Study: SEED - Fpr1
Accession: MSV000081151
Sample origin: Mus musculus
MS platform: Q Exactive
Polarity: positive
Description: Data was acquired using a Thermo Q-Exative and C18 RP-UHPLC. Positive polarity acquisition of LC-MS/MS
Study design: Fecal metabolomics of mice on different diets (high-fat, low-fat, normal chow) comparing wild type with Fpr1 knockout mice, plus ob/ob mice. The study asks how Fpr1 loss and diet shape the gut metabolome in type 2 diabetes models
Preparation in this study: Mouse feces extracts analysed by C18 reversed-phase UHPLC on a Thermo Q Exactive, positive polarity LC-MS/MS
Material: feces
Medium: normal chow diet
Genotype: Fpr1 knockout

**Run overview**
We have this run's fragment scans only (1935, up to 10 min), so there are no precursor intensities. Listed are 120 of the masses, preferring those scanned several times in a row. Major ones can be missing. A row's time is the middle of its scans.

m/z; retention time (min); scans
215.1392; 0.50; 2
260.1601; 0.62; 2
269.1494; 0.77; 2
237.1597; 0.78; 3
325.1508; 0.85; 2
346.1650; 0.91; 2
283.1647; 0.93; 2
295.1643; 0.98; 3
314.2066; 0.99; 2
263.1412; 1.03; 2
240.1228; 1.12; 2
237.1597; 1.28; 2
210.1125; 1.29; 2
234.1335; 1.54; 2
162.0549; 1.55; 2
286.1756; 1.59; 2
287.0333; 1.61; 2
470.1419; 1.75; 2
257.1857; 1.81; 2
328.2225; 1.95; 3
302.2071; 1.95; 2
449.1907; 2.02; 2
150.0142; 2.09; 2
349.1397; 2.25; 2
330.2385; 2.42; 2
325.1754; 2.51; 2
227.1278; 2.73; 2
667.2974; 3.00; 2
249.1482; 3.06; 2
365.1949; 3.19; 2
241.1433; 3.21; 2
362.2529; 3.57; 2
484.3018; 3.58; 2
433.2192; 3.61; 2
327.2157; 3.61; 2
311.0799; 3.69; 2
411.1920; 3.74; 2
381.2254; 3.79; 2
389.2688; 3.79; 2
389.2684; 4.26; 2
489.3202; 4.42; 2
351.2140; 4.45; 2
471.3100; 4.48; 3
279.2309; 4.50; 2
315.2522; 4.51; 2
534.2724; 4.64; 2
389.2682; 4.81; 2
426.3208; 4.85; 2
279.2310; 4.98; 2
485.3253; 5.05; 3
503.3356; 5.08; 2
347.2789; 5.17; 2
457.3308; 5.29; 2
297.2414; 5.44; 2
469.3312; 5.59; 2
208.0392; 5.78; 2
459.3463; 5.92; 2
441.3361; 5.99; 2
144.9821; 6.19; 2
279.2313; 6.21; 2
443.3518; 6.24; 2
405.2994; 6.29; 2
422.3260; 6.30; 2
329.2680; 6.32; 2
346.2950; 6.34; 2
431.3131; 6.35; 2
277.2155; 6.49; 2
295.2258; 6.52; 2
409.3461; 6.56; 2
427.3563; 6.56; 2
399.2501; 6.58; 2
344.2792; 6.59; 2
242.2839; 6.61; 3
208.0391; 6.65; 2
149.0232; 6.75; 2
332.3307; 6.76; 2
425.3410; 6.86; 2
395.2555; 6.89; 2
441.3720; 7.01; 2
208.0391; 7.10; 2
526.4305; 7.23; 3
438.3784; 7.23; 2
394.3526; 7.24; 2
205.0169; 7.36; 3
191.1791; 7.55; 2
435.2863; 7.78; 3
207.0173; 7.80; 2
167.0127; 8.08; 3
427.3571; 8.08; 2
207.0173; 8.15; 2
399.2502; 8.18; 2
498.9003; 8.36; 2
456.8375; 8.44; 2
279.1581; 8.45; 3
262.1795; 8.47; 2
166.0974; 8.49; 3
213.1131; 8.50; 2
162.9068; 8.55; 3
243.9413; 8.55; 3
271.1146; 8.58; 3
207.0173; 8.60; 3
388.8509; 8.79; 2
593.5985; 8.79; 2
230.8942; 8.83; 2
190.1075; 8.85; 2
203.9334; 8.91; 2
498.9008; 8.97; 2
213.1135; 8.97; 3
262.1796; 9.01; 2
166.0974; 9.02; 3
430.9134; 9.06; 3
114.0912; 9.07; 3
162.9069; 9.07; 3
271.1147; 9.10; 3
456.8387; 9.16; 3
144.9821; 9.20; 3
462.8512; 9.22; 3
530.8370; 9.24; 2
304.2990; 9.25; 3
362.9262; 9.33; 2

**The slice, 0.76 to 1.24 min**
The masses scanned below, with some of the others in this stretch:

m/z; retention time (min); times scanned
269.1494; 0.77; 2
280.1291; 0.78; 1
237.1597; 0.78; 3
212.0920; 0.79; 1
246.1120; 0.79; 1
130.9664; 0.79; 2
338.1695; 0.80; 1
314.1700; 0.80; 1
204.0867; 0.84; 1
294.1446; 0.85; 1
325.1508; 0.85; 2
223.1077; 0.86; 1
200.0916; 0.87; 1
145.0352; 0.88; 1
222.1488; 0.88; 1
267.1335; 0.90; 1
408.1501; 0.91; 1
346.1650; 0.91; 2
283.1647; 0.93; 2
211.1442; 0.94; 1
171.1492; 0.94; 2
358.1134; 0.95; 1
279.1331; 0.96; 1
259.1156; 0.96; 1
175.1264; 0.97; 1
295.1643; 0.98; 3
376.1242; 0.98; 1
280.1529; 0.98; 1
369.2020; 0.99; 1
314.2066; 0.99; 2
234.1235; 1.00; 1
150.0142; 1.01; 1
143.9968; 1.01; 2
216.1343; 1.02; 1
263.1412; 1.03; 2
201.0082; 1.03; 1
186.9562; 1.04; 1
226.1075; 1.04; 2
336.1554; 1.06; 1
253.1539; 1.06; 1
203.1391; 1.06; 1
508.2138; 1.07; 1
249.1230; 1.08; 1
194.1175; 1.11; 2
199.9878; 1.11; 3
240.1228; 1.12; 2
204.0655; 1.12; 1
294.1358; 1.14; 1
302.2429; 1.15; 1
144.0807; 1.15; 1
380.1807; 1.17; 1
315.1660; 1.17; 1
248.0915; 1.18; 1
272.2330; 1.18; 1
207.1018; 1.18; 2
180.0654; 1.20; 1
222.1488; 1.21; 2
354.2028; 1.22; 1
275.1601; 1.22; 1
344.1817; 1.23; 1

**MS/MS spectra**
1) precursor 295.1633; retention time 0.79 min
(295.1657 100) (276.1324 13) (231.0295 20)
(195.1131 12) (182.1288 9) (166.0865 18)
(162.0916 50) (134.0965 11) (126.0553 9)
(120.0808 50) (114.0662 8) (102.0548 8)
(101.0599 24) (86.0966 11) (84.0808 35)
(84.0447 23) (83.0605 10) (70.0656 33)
Ion C15H23N2O4+, likely [M+H]+ of C15H22N2O4; structure open. A better scan would help confirm this. Estimated probability 0.71.
Peak assignments: 295.1657 = C15H23N2O4+ precursor | 195.1131 = C10H15N2O2+ | 166.0865 = C9H12NO2+ | 162.0916 = C10H12NO+ | 134.0965 = C9H12N+ | 126.0553 = C6H8NO2+ | 120.0808 = C8H10N+ | 102.0548 = C4H8NO2+ | 101.0599 = C5H9O2+ | 86.0966 = C5H12N+ | 84.0808 = C5H10N+ | 84.0447 = C4H6NO+ | 83.0605 = C4H7N2+ | 70.0656 = C4H8N+

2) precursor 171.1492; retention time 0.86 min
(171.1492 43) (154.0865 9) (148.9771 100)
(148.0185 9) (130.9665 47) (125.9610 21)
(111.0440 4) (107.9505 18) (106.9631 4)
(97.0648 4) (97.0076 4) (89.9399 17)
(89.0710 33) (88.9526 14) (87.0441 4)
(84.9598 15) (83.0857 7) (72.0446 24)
Best ion formula, uncertain: C9H19N2O+. Some main peaks are unassigned, so the spectrum may be mixed.

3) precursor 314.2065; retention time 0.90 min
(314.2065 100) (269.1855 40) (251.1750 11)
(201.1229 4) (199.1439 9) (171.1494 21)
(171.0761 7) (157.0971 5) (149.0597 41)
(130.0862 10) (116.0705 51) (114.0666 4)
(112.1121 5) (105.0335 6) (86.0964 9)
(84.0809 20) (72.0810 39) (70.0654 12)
Ion C15H28N3O4+, likely [M+H]+ of C15H27N3O4; structure open. A better scan would help confirm this. Estimated probability 0.85.
Structure candidates for C15H27N3O4 [M+H]+, most likely first: Val-Val-Pro, CC(C)C(N)C(=O)NC(C(=O)N1CCCC1C(=O)O)C(C)C, p=23% | other, p=77%
Peak assignments: 314.2065 = C15H28N3O4+ precursor | 269.1855 = C14H25N2O3+ (loss of CH3NO) | 251.1750 = C14H23N2O2+ (loss of CH5NO2) | 201.1229 = C9H17N2O3+ | 199.1439 = C10H19N2O2+ | 171.1494 = C9H19N2O+ | 171.0761 = C7H11N2O3+ | 157.0971 = C7H13N2O2+ | 149.0597 = C9H9O2+ | 130.0862 = C6H12NO2+ | 116.0705 = C5H10NO2+ | 114.0666 = C4H8N3O+ | 112.1121 = C7H14N+ | 105.0335 = C7H5O+ | 86.0964 = C5H12N+ | 84.0809 = C5H10N+ | 72.0810 = C4H10N+ | 70.0654 = C4H8N+

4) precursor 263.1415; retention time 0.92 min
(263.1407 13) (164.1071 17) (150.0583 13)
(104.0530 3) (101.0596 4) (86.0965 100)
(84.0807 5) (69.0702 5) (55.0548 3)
Level 2: H-Ile-Met-OH | C11H22N2O3S | [M+H]+ | CCC(C)C(N)C(=O)NC(CCSC)C(=O)O A positional isomer or stereoisomer could give the same spectrum.
Peak assignments: 263.1407 = C11H23N2O3S+ precursor | 150.0583 = C5H12NO2S+ | 104.0530 = C4H10NS+ | 86.0965 = C5H12N+ | 84.0807 = C5H10N+ | 69.0702 = C5H9+

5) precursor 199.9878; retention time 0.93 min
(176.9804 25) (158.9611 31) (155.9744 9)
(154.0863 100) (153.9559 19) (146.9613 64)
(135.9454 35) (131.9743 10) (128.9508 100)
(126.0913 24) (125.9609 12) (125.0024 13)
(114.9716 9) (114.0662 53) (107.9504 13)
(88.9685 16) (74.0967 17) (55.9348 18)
Likely inorganic or metal-containing ion. Estimated probability 0.80.

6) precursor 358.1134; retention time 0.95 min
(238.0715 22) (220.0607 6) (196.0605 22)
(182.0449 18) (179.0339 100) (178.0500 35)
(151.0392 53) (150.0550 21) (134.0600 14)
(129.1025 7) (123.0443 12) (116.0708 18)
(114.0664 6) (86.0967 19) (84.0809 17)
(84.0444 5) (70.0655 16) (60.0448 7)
Ion formula C15H20NO9+; adduct and structure open. Estimated probability 1.00. Likely class: Carboxylic acids and derivatives.
Peak assignments: 238.0715 = C11H12NO5+ | 220.0607 = C11H10NO4+ | 196.0605 = C9H10NO4+ | 182.0449 = C8H8NO4+ | 179.0339 = C9H7O4+ | 178.0500 = C9H8NO3+ | 151.0392 = C8H7O3+ | 150.0550 = C8H8NO2+ | 134.0600 = C8H8NO+ | 123.0443 = C7H7O2+ | 116.0708 = C5H10NO2+ | 86.0967 = C5H12N+ | 84.0809 = C5H10N+ | 84.0444 = C4H6NO+ | 70.0655 = C4H8N+ | 60.0448 = C2H6NO+

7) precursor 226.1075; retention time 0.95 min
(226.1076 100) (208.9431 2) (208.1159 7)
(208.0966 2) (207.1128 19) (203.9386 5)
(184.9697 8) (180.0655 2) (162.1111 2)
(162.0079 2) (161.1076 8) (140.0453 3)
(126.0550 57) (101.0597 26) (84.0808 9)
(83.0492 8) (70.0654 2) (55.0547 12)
Ion C11H16NO4+, likely [M+H]+ of C11H15NO4; structure open. A better scan would help confirm this. Estimated probability 0.85.
Structure candidates for C11H15NO4 [M+H]+, most likely first: 5-(3-hydroxy-2-methyl-4-oxo-1-pyridinyl)pentanoic acid, Cc1c(O)c(=O)ccn1CCCCC(=O)O, p=23% | Cc1cc(O)cc(=O)n1CCCCC(=O)O (in silico), p=3% | other, p=74%
Peak assignments: 226.1076 = C11H16NO4+ precursor | 126.0550 = C6H8NO2+ | 101.0597 = C5H9O2+ | 84.0808 = C5H10N+ | 83.0492 = C5H7O+ | 55.0547 = C4H7+

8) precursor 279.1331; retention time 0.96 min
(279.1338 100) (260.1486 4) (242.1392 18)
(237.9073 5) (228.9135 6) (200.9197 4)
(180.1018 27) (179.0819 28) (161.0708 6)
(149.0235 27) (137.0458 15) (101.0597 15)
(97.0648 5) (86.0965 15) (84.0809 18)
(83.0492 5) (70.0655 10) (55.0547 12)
Best ion formula, uncertain: C14H19N2O4+. This ion alone may not settle the call. Estimated probability 0.57.
Peak assignments: 279.1338 = C14H19N2O4+ precursor | 180.1018 = C10H14NO2+ (loss of C4H5NO2) | 179.0819 = C9H11N2O2+ | 161.0708 = C9H9N2O+ | 149.0235 = C8H5O3+ | 101.0597 = C5H9O2+ | 97.0648 = C6H9O+ | 86.0965 = C5H12N+ | 84.0809 = C5H10N+ | 83.0492 = C5H7O+ | 70.0655 = C4H8N+ | 55.0547 = C4H7+

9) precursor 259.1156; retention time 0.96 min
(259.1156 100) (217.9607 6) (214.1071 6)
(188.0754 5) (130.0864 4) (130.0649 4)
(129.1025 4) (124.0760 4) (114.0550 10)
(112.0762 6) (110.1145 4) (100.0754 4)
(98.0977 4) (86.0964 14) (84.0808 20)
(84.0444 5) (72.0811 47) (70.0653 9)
Low-mass fragments fit 130.0864 C6H12NO2+, 130.0649 C9H8N+, 129.1025 C6H13N2O+, 124.0760 C7H10NO+, 114.0550 C5H8NO2+, 112.0762 C6H10NO+, 86.0964 C5H12N+, 84.0808 C5H10N+, 84.0444 C4H6NO+, 72.0811 C4H10N+, 70.0653 C4H8N+.

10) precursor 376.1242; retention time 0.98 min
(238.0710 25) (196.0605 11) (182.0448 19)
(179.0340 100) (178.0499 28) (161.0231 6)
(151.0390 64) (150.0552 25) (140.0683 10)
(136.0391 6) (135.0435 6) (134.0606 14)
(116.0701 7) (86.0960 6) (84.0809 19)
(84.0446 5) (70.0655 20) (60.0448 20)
Ion C15H22NO10+, likely [M+H]+ of C15H21NO10; structure open. Estimated probability 0.96.
Peak assignments: 238.0710 = C11H12NO5+ | 196.0605 = C9H10NO4+ | 182.0448 = C8H8NO4+ | 179.0340 = C9H7O4+ | 178.0499 = C9H8NO3+ | 161.0231 = C9H5O3+ | 151.0390 = C8H7O3+ | 150.0552 = C8H8NO2+ | 136.0391 = C7H6NO2+ | 135.0435 = C8H7O2+ | 134.0606 = C8H8NO+ | 116.0701 = C5H10NO2+ | 86.0960 = C5H12N+ | 84.0809 = C5H10N+ | 84.0446 = C4H6NO+ | 70.0655 = C4H8N+ | 60.0448 = C2H6NO+

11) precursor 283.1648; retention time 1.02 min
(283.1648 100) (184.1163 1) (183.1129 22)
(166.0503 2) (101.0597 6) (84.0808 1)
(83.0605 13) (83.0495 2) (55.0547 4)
Best ion formula, uncertain: C14H23N2O4+. Estimated probability 0.62.
Structure candidates for C14H23N2O4 [M]+, most likely first: Cc1n(CCCCC(=O)O)cc[n+]1CCCCC(=O)O (in silico), p=16% | other, p=84%
Peak assignments: 283.1648 = C14H23N2O4+ precursor | 183.1129 = C9H15N2O2+ | 166.0503 = C8H8NO3+ | 101.0597 = C5H9O2+ | 84.0808 = C5H10N+ | 83.0605 = C4H7N2+ | 83.0495 = C5H7O+ | 55.0547 = C4H7+

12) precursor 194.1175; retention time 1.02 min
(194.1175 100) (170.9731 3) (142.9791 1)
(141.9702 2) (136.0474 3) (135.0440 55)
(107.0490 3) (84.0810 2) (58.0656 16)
[M]+ of C11H16NO2; best candidate, uncertain: (4-carboxyphenyl)methyl-trimethylazanium, C[N+](C)(C)Cc1ccc(C(=O)O)cc1. Estimated probability 0.57.
Structure candidates for C11H16NO2 [M]+, most likely first: (4-carboxyphenyl)methyl-trimethylazanium, C[N+](C)(C)Cc1ccc(C(=O)O)cc1, p=57% | (3-carboxyphenyl)methyl-trimethylazanium, C[N+](C)(C)Cc1cccc(C(=O)O)c1, p=6% | other, p=37%
Peak assignments: 194.1175 = C11H16NO2+ precursor | 135.0440 = C8H7O2+ (loss of C3H9N) | 107.0490 = C7H7O+ (loss of C4H9NO) | 58.0656 = C3H8N+

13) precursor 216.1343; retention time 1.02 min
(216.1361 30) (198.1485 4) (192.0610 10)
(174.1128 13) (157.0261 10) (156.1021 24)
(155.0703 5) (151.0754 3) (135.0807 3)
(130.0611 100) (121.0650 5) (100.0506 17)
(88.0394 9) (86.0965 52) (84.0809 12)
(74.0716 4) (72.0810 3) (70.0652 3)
Low-mass fragments fit 174.1128 C8H16NO3+, 156.1021 C8H14NO2+, 155.0703 C8H11O3+, 88.0394 C3H6NO2+, 86.0965 C5H12N+, 84.0809 C5H10N+. Tentative formulas, best first: C9H18N3O3+ 0.49.

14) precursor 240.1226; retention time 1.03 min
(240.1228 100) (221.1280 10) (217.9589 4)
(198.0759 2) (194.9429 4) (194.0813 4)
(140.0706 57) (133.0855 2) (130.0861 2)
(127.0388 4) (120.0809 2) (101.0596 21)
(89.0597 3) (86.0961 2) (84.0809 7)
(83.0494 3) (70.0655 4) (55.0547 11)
Ion formula C12H18NO4+; adduct and structure open. Estimated probability 0.99.
Structure candidates for C12H17NO4 [M+H]+, most likely first: CCc1c(O)c(=O)ccn1CCCCC(=O)O (in silico), p=17% | other, p=83%
Peak assignments: 240.1228 = C12H18NO4+ precursor | 198.0759 = C9H12NO4+ (loss of C3H6) | 194.0813 = C10H12NO3+ (loss of C2H6O) | 140.0706 = C7H10NO2+ | 127.0388 = C6H7O3+ | 101.0596 = C5H9O2+ | 89.0597 = C4H9O2+ | 84.0809 = C5H10N+ | 83.0494 = C5H7O+ | 70.0655 = C4H8N+ | 55.0547 = C4H7+

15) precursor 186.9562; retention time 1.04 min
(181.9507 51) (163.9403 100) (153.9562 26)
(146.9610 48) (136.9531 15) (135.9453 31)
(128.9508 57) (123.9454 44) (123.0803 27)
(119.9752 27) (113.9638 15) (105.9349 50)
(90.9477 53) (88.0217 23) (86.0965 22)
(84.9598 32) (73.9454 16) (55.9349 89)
Likely inorganic or metal-containing ion. Estimated probability 0.80.

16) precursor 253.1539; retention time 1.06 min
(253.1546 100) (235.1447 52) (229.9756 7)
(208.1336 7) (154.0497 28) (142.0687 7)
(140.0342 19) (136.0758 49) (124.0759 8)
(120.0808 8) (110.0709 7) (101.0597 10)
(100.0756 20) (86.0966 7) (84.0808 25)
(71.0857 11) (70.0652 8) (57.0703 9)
Ion formula C13H21N2O3+; adduct and structure open. Estimated probability 0.97.
Peak assignments: 253.1546 = C13H21N2O3+ precursor | 235.1447 = C13H19N2O2+ (loss of H2O) | 208.1336 = C12H18NO2+ (loss of CH3NO) | 154.0497 = C7H8NO3+ (loss of C6H13N) | 140.0342 = C6H6NO3+ | 136.0758 = C8H10NO+ | 124.0759 = C7H10NO+ | 120.0808 = C8H10N+ | 101.0597 = C5H9O2+ | 100.0756 = C5H10NO+ | 86.0966 = C5H12N+ | 84.0808 = C5H10N+ | 71.0857 = C5H11+ | 70.0652 = C4H8N+ | 57.0703 = C4H9+

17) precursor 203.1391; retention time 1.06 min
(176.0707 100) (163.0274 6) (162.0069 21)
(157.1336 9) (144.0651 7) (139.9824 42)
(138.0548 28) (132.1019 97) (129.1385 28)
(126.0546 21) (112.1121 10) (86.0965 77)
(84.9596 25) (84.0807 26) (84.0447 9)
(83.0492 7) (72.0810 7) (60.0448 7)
Ion C9H19N2O3+, likely [M+H]+ of C9H18N2O3; structure open. Estimated probability 0.90. Likely class: Carboxylic acids and derivatives.
Structure candidates for C9H18N2O3 [M+H]+, most likely first: Ala-Leu, CC(C)CC(NC(=O)C(C)N)C(=O)O, p=36% | Ala-Ile, CCC(C)C(NC(=O)C(C)N)C(=O)O, p=24% | other, p=40%
Peak assignments: 157.1336 = C8H17N2O+ (loss of CH2O2) | 144.0651 = C6H10NO3+ (loss of C3H9N) | 132.1019 = C6H14NO2+ (loss of C3H5NO) | 129.1385 = C7H17N2+ (loss of C2H2O3) | 126.0546 = C6H8NO2+ | 112.1121 = C7H14N+ (loss of C2H5NO3) | 86.0965 = C5H12N+ | 84.0807 = C5H10N+ | 84.0447 = C4H6NO+ | 83.0492 = C5H7O+ | 72.0810 = C4H10N+ | 60.0448 = C2H6NO+

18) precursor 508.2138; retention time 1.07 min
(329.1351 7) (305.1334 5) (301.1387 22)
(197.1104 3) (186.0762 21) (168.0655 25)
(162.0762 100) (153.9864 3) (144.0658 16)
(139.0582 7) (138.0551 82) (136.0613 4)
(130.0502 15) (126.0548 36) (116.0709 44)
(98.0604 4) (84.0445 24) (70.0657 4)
Ion C20H34N3O12+, likely [M+H]+ of C20H33N3O12; structure open. Estimated probability 1.00. Likely class: Saccharolipids.
Structure candidates for C20H33N3O12 [M+H]+, most likely first: COC(=O)CCC(NC(=O)C(C)NC(=O)C(C)OC1C(O)C(CO)OC(O)C1NC(C)=O)C(=O)O (in silico), p=19% | COC(=O)C(CCC(=O)O)NC(=O)C(C)NC(=O)C(C)OC1C(O)C(CO)OC(O)C1NC(C)=O, p=13% | other, p=68%
Peak assignments: 329.1351 = C14H21N2O7+ | 305.1334 = C12H21N2O7+ | 301.1387 = C13H21N2O6+ | 186.0762 = C8H12NO4+ | 168.0655 = C8H10NO3+ | 162.0762 = C6H12NO4+ | 144.0658 = C6H10NO3+ | 138.0551 = C7H8NO2+ | 130.0502 = C5H8NO3+ | 126.0548 = C6H8NO2+ | 116.0709 = C5H10NO2+ | 98.0604 = C5H8NO+ | 84.0445 = C4H6NO+

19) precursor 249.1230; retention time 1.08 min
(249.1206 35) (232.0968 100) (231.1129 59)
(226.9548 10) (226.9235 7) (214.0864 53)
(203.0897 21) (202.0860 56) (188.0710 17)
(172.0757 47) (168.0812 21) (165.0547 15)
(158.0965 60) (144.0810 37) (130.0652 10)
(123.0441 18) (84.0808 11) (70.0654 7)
Ion C13H17N2O3+, likely [M+H]+ of C13H16N2O3; structure open. Estimated probability 0.77.
Structure candidates for C13H16N2O3 [M+H]+, most likely first: 2-amino-3-[2-(2-hydroxyethyl)-1H-indol-3-yl]propanoic acid, NC(Cc1c(CCO)[nH]c2ccccc12)C(=O)O, p=19% | NC(CC12OCCC1Nc1ccccc12)C(=O)O, p=3% | NC(CC12CCOC1Nc1ccccc12)C(=O)O, p=3% | other, p=75%
Peak assignments: 249.1206 = C13H17N2O3+ precursor | 232.0968 = C13H14NO3+ (loss of NH3) | 231.1129 = C13H15N2O2+ (loss of H2O) | 214.0864 = C13H12NO2+ (loss of H2O + NH3) | 202.0860 = C12H12NO2+ (loss of CH5NO) | 188.0710 = C11H10NO2+ (loss of C2H7NO) | 172.0757 = C11H10NO+ (loss of C2H7NO2) | 168.0812 = C12H10N+ | 165.0547 = C9H9O3+ (loss of C4H8N2) | 158.0965 = C11H12N+ (loss of C2H5NO3) | 144.0810 = C10H10N+ | 130.0652 = C9H8N+ | 123.0441 = C7H7O2+ | 84.0808 = C5H10N+ | 70.0654 = C4H8N+

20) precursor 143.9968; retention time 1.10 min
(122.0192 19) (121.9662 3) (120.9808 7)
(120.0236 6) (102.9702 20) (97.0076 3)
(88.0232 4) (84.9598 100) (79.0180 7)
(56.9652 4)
Likely inorganic or metal-containing ion. Estimated probability 0.80.

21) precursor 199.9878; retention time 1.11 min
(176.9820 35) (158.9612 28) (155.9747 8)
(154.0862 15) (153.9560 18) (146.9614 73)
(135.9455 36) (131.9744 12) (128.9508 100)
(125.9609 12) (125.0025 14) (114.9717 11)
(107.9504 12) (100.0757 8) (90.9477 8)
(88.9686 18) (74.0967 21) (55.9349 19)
Likely inorganic or metal-containing ion. Estimated probability 0.80.

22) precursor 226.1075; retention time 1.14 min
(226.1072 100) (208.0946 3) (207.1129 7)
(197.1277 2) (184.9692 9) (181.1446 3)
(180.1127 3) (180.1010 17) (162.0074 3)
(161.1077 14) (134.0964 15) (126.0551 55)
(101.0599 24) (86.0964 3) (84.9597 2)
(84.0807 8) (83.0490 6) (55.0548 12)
Ion C11H16NO4+, likely [M+H]+ of C11H15NO4; structure open. A better scan would help confirm this. Estimated probability 0.73.
Structure candidates for C11H15NO4 [M+H]+, most likely first: 5-(3-hydroxy-2-methyl-4-oxo-1-pyridinyl)pentanoic acid, Cc1c(O)c(=O)ccn1CCCCC(=O)O, p=11% | other, p=89%
Peak assignments: 226.1072 = C11H16NO4+ precursor | 180.1010 = C10H14NO2+ (loss of CH2O2) | 134.0964 = C9H12N+ (loss of C2H4O4) | 126.0551 = C6H8NO2+ | 101.0599 = C5H9O2+ | 86.0964 = C5H12N+ | 84.0807 = C5H10N+ | 83.0490 = C5H7O+ | 55.0548 = C4H7+

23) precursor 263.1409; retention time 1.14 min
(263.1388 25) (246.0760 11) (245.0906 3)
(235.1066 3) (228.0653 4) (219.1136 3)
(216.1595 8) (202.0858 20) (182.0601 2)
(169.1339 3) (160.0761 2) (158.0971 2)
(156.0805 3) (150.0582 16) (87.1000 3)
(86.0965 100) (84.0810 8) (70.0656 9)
Best ion formula, uncertain: C14H19N2O3+. Estimated probability 0.75.
Peak assignments: 263.1388 = C14H19N2O3+ precursor | 202.0858 = C12H12NO2+ (loss of C2H7NO) | 86.0965 = C5H12N+ | 84.0810 = C5H10N+ | 70.0656 = C4H8N+

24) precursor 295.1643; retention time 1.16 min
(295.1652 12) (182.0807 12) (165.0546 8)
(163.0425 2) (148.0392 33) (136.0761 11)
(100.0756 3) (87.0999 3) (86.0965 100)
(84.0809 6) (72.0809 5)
Likely H-Leu-Tyr-OH, CC(C)CC(N)C(=O)NC(Cc1ccc(O)cc1)C(=O)O or a close isomer (C15H22N2O4, [M+H]+). Estimated probability 0.80.
Structure candidates for C15H22N2O4 [M+H]+, most likely first: H-Leu-Tyr-OH, CC(C)CC(N)C(=O)NC(Cc1ccc(O)cc1)C(=O)O, p=31% | Ile-Tyr, CCC(C)C(N)C(=O)NC(Cc1ccc(O)cc1)C(=O)O, p=9% | other, p=60%
Peak assignments: 295.1652 = C15H23N2O4+ precursor | 182.0807 = C9H12NO3+ | 165.0546 = C9H9O3+ | 148.0392 = C8H6NO2+ | 136.0761 = C8H10NO+ | 86.0965 = C5H12N+ | 84.0809 = C5H10N+ | 72.0809 = C4H10N+

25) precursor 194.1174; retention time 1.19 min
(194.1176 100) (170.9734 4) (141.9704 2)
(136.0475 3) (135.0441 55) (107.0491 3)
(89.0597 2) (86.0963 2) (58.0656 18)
[M]+ of C11H16NO2; best candidate, uncertain: (4-carboxyphenyl)methyl-trimethylazanium, C[N+](C)(C)Cc1ccc(C(=O)O)cc1. Estimated probability 0.56.
Structure candidates for C11H16NO2 [M]+, most likely first: (4-carboxyphenyl)methyl-trimethylazanium, C[N+](C)(C)Cc1ccc(C(=O)O)cc1, p=56% | (3-carboxyphenyl)methyl-trimethylazanium, C[N+](C)(C)Cc1cccc(C(=O)O)c1, p=6% | other, p=38%
Peak assignments: 194.1176 = C11H16NO2+ precursor | 135.0441 = C8H7O2+ (loss of C3H9N) | 107.0491 = C7H7O+ (loss of C4H9NO) | 58.0656 = C3H8N+

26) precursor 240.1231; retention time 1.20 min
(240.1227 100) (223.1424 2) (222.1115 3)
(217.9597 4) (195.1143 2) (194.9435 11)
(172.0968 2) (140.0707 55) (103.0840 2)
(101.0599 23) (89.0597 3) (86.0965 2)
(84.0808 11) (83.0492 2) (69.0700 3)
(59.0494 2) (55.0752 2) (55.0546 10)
Ion formula C12H18NO4+; adduct and structure open. Estimated probability 0.99.
Structure candidates for C12H17NO4 [M+H]+, most likely first: CCc1c(O)c(=O)ccn1CCCCC(=O)O (in silico), p=17% | other, p=83%
Peak assignments: 240.1227 = C12H18NO4+ precursor | 222.1115 = C12H16NO3+ (loss of H2O) | 140.0707 = C7H10NO2+ | 101.0599 = C5H9O2+ | 89.0597 = C4H9O2+ | 84.0808 = C5H10N+ | 83.0492 = C5H7O+ | 69.0700 = C5H9+ | 55.0546 = C4H7+

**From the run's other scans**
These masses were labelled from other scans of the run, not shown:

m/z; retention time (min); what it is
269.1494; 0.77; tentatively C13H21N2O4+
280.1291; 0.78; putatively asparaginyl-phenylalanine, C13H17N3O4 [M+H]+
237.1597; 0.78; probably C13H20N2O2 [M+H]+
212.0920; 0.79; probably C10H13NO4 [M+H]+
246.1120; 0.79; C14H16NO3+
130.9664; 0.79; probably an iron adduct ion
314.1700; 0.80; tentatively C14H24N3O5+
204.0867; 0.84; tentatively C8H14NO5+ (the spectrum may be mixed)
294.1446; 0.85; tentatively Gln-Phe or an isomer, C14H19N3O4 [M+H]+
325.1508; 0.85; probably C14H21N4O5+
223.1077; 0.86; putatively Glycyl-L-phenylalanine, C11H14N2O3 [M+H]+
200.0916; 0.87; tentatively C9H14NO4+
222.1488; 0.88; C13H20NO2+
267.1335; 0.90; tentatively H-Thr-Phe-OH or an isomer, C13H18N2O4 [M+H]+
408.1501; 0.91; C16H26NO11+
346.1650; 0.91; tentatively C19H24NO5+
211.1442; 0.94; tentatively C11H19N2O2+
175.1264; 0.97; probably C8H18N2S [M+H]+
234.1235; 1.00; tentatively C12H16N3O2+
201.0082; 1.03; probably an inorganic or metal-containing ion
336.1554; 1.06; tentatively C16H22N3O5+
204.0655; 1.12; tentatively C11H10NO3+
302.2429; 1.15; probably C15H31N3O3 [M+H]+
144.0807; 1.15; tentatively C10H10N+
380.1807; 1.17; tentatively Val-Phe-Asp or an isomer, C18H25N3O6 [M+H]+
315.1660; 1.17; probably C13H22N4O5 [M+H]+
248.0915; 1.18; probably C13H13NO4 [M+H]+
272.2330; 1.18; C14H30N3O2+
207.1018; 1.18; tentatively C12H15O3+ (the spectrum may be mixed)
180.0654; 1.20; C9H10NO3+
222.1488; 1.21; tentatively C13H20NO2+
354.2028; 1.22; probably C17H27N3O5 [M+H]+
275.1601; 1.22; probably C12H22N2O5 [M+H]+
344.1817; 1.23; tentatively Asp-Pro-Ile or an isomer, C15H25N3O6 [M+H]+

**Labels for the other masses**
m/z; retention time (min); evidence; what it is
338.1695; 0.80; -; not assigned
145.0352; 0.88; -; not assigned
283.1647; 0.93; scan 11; tentatively C14H23N2O4+
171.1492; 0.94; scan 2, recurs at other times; tentatively C9H19N2O+ (the spectrum may be mixed) (perhaps background, or a peak's tail)
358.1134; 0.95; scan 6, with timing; probably [M+H-H2O]+ of the molecule that gives 376.1242 (C15H21NO10)
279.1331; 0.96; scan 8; tentatively C14H19N2O4+
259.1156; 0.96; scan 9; not assigned
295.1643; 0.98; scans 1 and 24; likely H-Leu-Tyr-OH or an isomer, C15H22N2O4 [M+H]+
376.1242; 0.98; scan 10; probably C15H21NO10 [M+H]+
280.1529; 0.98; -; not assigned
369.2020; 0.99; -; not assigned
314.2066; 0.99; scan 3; probably C15H27N3O4 [M+H]+
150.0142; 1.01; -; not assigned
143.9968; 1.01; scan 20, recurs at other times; probably an inorganic or metal-containing ion (perhaps background, or a peak's tail)
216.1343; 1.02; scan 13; not assigned
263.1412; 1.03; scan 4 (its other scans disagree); putatively H-Ile-Met-OH or an isomer, C11H22N2O3S [M+H]+
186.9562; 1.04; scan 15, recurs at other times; probably an inorganic or metal-containing ion (perhaps background, or a peak's tail)
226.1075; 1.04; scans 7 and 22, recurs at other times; probably C11H15NO4 [M+H]+ (perhaps background, or a peak's tail)
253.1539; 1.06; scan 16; C13H21N2O3+
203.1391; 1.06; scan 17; probably C9H18N2O3 [M+H]+
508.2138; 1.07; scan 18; probably C20H33N3O12 [M+H]+
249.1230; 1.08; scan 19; probably C13H16N2O3 [M+H]+
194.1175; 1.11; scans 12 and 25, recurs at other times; tentatively (4-carboxyphenyl)methyl-trimethylazanium, C11H16NO2 [M]+, usually a lab contaminant (perhaps background, or a peak's tail)
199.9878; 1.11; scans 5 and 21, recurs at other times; probably an inorganic or metal-containing ion (perhaps background, or a peak's tail)
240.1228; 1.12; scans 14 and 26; C12H18NO4+
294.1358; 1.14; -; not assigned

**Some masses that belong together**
- At 0.98 min, 2 masses probably come from one molecule, C15H21NO10: 376.1242 [M+H]+ and 358.1134 [M+H-H2O]+.